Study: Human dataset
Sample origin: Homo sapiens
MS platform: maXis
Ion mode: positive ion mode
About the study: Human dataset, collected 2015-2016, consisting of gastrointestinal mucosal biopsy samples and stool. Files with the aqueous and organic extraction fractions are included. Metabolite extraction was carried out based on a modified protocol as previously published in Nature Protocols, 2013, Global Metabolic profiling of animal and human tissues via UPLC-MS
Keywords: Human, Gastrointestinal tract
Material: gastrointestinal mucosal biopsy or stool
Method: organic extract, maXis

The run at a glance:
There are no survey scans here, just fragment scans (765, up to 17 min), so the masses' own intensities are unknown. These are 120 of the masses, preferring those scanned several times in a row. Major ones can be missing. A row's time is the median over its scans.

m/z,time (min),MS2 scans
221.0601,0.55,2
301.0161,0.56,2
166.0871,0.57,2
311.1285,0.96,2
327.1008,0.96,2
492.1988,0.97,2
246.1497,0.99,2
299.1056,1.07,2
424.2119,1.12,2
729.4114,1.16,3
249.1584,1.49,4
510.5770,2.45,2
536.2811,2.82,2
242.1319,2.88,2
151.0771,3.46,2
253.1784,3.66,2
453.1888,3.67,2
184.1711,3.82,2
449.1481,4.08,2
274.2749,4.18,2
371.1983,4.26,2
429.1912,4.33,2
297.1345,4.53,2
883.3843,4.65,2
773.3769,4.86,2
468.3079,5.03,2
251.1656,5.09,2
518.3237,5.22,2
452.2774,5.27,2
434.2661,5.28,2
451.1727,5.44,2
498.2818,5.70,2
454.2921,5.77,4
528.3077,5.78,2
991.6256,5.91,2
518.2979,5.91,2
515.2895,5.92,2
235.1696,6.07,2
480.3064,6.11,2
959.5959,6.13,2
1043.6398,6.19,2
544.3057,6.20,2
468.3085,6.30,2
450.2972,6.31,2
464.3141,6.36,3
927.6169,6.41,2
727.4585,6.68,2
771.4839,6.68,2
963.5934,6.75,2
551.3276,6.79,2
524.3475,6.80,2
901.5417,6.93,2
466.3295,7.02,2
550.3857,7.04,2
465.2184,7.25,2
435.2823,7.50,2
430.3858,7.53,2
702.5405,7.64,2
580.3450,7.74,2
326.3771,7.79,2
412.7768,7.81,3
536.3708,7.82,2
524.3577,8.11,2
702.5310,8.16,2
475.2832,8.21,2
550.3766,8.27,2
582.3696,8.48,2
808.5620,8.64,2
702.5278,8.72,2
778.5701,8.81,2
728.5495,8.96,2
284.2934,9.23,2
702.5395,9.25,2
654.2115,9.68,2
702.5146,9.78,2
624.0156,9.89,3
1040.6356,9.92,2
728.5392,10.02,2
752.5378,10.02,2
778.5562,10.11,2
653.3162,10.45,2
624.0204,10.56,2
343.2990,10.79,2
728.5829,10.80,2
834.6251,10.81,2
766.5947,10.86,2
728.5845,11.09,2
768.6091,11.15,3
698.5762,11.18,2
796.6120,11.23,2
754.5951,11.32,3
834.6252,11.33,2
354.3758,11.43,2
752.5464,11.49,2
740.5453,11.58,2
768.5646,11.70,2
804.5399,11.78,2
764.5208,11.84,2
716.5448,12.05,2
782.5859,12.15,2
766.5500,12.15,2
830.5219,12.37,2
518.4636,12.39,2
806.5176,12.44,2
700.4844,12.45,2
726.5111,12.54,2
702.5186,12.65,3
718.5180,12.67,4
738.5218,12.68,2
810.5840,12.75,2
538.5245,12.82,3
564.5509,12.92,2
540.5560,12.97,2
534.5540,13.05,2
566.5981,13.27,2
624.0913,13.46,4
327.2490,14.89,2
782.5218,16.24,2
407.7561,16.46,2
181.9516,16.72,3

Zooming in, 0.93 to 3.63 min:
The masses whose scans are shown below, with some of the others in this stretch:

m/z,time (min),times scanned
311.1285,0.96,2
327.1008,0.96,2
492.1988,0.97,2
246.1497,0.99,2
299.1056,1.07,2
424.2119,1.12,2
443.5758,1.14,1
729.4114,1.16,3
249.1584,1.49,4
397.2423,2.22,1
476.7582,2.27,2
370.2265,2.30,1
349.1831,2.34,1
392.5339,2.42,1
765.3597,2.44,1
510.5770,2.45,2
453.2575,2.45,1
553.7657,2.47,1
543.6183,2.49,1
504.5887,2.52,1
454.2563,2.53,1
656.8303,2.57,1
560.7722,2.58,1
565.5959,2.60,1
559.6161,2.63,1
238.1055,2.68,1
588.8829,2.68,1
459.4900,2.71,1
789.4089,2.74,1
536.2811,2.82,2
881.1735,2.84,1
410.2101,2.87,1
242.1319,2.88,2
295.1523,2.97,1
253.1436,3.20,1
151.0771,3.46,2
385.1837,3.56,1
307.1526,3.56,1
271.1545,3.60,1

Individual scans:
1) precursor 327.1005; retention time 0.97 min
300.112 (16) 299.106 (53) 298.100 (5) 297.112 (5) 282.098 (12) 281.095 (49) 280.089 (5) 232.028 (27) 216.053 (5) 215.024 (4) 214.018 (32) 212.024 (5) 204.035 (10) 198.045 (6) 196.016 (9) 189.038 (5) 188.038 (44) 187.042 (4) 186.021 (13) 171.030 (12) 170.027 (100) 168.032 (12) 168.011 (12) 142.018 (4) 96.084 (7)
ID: Precursor loses CO to 299.106, CH2O2 to 281.095. Tentative formulas, best first: C14H19N2O5S+ 0.75. The first would be C14H18N2O5S as [M+H]+. Assuming C14H19N2O5S+: assigned product ions: 299.106 C13H19N2O4S+, 281.095 C13H17N2O3S+, 232.028 C8H10NO5S+, 214.018 C8H8NO4S+, 188.038 C7H10NO3S+, 187.042 C8H11O3S+, 186.021 C7H8NO3S+, 170.027 C7H8NO2S+, 168.032 C4H10NO4S+, 168.011 C7H6NO2S+.

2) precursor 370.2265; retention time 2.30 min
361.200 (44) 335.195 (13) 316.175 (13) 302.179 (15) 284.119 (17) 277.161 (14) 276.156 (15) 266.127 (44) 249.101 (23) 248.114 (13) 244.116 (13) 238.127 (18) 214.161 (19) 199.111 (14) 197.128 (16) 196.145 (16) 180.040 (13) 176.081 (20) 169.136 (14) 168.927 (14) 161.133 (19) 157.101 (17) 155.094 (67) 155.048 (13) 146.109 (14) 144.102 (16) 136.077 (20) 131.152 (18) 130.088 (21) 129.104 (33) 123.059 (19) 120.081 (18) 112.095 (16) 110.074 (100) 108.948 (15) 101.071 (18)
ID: Small ions: 161.133 C12H17+, 157.101 C12H13+, 144.102 C7H14NO2+, 120.081 C8H10N+, 101.071 C4H9N2O+. Often a marker: 120.081 (phenylalanine immonium); isomers are possible.

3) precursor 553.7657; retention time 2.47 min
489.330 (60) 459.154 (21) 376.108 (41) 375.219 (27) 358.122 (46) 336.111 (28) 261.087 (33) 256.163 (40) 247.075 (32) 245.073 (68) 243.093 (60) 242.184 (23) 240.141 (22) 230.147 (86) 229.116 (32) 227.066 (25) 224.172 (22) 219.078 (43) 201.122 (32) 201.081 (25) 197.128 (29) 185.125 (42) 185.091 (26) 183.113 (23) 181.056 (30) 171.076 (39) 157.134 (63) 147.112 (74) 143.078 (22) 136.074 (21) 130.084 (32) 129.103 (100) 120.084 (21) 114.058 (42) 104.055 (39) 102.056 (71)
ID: Small ions: 147.112 C6H15N2O2+, 129.103 C6H13N2O+, 102.056 C4H8NO2+.

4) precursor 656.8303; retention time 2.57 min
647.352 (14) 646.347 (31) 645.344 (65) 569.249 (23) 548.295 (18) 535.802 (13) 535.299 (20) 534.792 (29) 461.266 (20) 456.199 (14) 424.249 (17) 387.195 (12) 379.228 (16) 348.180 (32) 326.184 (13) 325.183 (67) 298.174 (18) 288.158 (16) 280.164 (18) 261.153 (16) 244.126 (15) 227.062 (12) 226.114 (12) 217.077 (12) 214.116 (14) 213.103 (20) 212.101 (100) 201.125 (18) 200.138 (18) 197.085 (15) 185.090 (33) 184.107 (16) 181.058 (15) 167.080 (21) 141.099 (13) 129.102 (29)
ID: No annotation.

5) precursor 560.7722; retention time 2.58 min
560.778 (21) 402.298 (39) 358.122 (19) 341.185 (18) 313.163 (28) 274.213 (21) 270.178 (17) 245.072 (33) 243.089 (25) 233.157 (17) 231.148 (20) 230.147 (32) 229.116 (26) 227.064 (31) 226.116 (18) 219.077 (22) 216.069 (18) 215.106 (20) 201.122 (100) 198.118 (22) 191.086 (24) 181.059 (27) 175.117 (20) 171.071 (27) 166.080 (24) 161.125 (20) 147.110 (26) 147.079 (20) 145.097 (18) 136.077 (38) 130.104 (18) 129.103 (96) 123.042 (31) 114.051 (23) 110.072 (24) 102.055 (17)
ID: Small ions: 129.103 C6H13N2O+, 102.055 C4H8NO2+.

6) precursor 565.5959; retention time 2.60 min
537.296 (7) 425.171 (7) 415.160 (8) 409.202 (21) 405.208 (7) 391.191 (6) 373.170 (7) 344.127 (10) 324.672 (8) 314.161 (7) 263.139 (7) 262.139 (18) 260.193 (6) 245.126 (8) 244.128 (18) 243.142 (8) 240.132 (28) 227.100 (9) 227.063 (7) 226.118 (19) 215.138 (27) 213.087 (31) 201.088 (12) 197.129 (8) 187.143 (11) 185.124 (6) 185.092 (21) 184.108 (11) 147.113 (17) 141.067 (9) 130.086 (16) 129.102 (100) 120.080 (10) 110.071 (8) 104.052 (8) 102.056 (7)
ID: Small ions: 120.080 C8H10N+, 102.056 C4H8NO2+.

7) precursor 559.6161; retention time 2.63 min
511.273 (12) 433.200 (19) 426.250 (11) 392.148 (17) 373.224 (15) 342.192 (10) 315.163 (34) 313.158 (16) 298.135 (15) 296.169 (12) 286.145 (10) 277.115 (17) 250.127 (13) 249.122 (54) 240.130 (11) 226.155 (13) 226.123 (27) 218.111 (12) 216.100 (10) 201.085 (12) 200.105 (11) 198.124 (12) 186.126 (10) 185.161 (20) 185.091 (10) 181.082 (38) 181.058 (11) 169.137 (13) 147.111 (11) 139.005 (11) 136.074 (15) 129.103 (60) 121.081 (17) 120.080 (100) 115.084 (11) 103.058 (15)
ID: Small ions: 129.103 C6H13N2O+, 120.080 C8H10N+. Often a marker: 120.080 (phenylalanine immonium); isomers are possible.

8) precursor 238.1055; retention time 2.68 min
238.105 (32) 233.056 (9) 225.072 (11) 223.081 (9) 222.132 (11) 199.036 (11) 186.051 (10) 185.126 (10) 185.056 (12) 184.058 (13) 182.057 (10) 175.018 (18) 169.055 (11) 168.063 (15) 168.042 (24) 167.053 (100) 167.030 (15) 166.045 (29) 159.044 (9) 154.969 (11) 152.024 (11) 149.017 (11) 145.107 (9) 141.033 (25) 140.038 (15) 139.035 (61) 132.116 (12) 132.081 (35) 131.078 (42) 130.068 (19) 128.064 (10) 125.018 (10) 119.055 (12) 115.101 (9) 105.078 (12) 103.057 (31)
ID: Small ions: 145.107 C5H13N4O+.

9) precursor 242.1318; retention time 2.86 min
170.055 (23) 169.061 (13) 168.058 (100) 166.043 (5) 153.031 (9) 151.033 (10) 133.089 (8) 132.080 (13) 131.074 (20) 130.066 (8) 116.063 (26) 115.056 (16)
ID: [M+H]+ of C13H20ClNO, probably threo-Dihydrobupropion, CC(NC(C)(C)C)C(O)c1cccc(Cl)c1. Estimated probability 0.89. Class: Benzene and substituted derivatives. A better scan would help confirm this.
Chance of each structure for C13H20ClNO [M+H]+:
threo-Dihydrobupropion, CC(NC(C)(C)C)C(O)c1cccc(Cl)c1 (89%)
something else (11%)
Peak assignments:
132.080 = C9H10N+
168.058 = C9H11ClN+

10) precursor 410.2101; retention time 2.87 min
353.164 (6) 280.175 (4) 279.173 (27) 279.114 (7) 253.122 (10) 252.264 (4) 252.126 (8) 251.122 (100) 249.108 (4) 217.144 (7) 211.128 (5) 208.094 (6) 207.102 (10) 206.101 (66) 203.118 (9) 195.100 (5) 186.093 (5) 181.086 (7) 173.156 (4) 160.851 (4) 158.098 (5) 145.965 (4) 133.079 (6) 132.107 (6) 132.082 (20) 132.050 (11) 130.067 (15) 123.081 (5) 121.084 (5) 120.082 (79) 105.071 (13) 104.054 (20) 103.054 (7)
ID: Tentatively Met-Phe-Leu, CSCCC(N)C(=O)NC(Cc1ccccc1)C(=O)NC(CC(C)C)C(=O)O or a related isomer (C20H31N3O4S, [M+H]+). Estimated probability 0.52. Class: Polypeptides.
Chance of each structure for C20H31N3O4S [M+H]+:
Met-Phe-Leu, CSCCC(N)C(=O)NC(Cc1ccccc1)C(=O)NC(CC(C)C)C(=O)O (43%)
Met-Phe-Ile, CCC(C)C(NC(=O)C(Cc1ccccc1)NC(=O)C(N)CCSC)C(=O)O (6%)
something else (51%)
Peak assignments:
103.054 = C8H7+
123.081 = C8H11O+
132.082 = C9H10N+
133.079 = C5H13N2S+
158.098 = C8H16NS+
181.086 = C10H13O3+
186.093 = C9H16NOS+
203.118 = C12H15N2O+
206.101 = C12H16NS+
217.144 = C11H21O4+
251.122 = C13H19N2OS+
279.114 = C14H19N2O2S+
279.173 = C12H27N2O3S+

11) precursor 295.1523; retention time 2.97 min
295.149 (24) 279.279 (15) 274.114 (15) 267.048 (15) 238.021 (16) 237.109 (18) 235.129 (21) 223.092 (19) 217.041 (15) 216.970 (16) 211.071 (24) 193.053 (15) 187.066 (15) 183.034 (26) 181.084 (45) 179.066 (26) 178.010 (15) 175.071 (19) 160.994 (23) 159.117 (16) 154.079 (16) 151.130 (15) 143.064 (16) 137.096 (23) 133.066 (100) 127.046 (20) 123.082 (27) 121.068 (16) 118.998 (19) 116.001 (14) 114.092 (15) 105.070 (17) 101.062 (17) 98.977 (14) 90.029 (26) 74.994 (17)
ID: Ion formula probably C16H23O5+. A better scan would help confirm this. Much of the strong signal is not assigned to this ion.

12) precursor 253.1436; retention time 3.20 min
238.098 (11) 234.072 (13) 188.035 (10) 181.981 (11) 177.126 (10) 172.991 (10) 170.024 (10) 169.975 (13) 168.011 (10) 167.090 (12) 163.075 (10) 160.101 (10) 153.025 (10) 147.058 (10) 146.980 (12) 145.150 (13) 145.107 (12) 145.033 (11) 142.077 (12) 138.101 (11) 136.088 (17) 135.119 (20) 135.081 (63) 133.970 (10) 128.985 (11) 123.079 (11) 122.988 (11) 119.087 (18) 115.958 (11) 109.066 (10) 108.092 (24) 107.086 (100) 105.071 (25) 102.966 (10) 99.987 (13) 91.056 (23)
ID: Ion formula probably C14H21O4+.

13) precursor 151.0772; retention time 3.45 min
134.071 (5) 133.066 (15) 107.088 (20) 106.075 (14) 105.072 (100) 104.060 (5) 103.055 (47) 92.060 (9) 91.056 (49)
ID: Precursor loses H2O to 133.066, CO2 to 107.088, CH2O2 to 105.072, C2H4O2 to 91.056. Small ions: 103.055 C8H7+.

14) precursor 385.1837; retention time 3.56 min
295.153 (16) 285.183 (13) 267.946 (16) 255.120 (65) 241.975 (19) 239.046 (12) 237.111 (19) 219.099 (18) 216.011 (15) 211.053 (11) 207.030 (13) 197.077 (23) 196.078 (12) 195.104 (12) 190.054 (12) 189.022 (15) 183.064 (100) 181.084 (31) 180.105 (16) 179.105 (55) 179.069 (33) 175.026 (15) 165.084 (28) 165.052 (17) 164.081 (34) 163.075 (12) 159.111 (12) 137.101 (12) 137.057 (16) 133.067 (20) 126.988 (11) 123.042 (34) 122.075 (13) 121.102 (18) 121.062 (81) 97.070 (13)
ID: Tentatively Artesunate, CC1CCC2C(C)C(OC(=O)CCC(=O)O)OC3OC4(C)CCC1C32OO4 or a related isomer (C19H28O8, [M+H]+). Much of the strong signal is not assigned to this ion.

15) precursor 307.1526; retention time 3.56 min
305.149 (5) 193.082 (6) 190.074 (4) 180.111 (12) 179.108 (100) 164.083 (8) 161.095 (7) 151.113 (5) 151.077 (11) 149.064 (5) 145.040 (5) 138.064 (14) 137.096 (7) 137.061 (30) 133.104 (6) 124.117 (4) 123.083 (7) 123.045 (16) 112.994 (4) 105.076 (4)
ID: Ion formula probably C17H23O5+. Estimated probability 0.80.
Peak assignments:
123.045 = C7H7O2+
137.096 = C9H13O+
161.095 = C11H13O+
179.108 = C11H15O2+

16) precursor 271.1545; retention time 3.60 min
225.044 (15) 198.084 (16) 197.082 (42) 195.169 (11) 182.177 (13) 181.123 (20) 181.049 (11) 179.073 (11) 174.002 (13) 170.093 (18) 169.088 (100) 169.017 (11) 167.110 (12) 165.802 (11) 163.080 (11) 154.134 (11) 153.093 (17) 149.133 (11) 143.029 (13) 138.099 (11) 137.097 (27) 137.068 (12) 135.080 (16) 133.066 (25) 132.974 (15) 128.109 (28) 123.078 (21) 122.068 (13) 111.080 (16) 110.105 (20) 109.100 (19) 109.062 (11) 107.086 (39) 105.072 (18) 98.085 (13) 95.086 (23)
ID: Ion formula probably C14H23O5+. A better scan would help confirm this. Much of the strong signal is not assigned to this ion.

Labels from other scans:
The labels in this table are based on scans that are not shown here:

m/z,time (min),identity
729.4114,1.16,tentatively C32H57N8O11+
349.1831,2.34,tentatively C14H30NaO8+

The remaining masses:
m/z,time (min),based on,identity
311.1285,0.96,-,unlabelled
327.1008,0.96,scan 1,unlabelled
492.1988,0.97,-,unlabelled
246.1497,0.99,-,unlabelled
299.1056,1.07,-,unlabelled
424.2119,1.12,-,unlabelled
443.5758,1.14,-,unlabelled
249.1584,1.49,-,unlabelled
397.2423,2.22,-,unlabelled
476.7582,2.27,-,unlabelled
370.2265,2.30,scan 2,unlabelled
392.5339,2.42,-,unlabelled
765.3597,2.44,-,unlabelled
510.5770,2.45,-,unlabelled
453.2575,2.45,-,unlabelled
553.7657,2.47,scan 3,unlabelled
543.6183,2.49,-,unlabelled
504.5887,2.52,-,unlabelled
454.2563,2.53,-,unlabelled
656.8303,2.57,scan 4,unlabelled
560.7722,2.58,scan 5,unlabelled
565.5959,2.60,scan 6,unlabelled
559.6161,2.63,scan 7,unlabelled
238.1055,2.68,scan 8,unlabelled
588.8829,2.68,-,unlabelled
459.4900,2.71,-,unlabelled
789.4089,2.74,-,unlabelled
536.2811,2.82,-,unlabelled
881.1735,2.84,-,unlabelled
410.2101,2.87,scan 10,"tentatively Met-Phe-Leu or an isomer, C20H31N3O4S [M+H]+"
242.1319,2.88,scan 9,"likely threo-Dihydrobupropion, C13H20ClNO [M+H]+"
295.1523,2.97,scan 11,tentatively C16H23O5+ (the spectrum may be mixed)
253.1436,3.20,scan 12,tentatively C14H21O4+
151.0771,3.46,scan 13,unlabelled
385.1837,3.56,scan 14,"tentatively Artesunate or an isomer, C19H28O8 [M+H]+ (the spectrum may be mixed)"
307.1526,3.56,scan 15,tentatively C17H23O5+
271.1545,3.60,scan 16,tentatively C14H23O5+ (the spectrum may be mixed)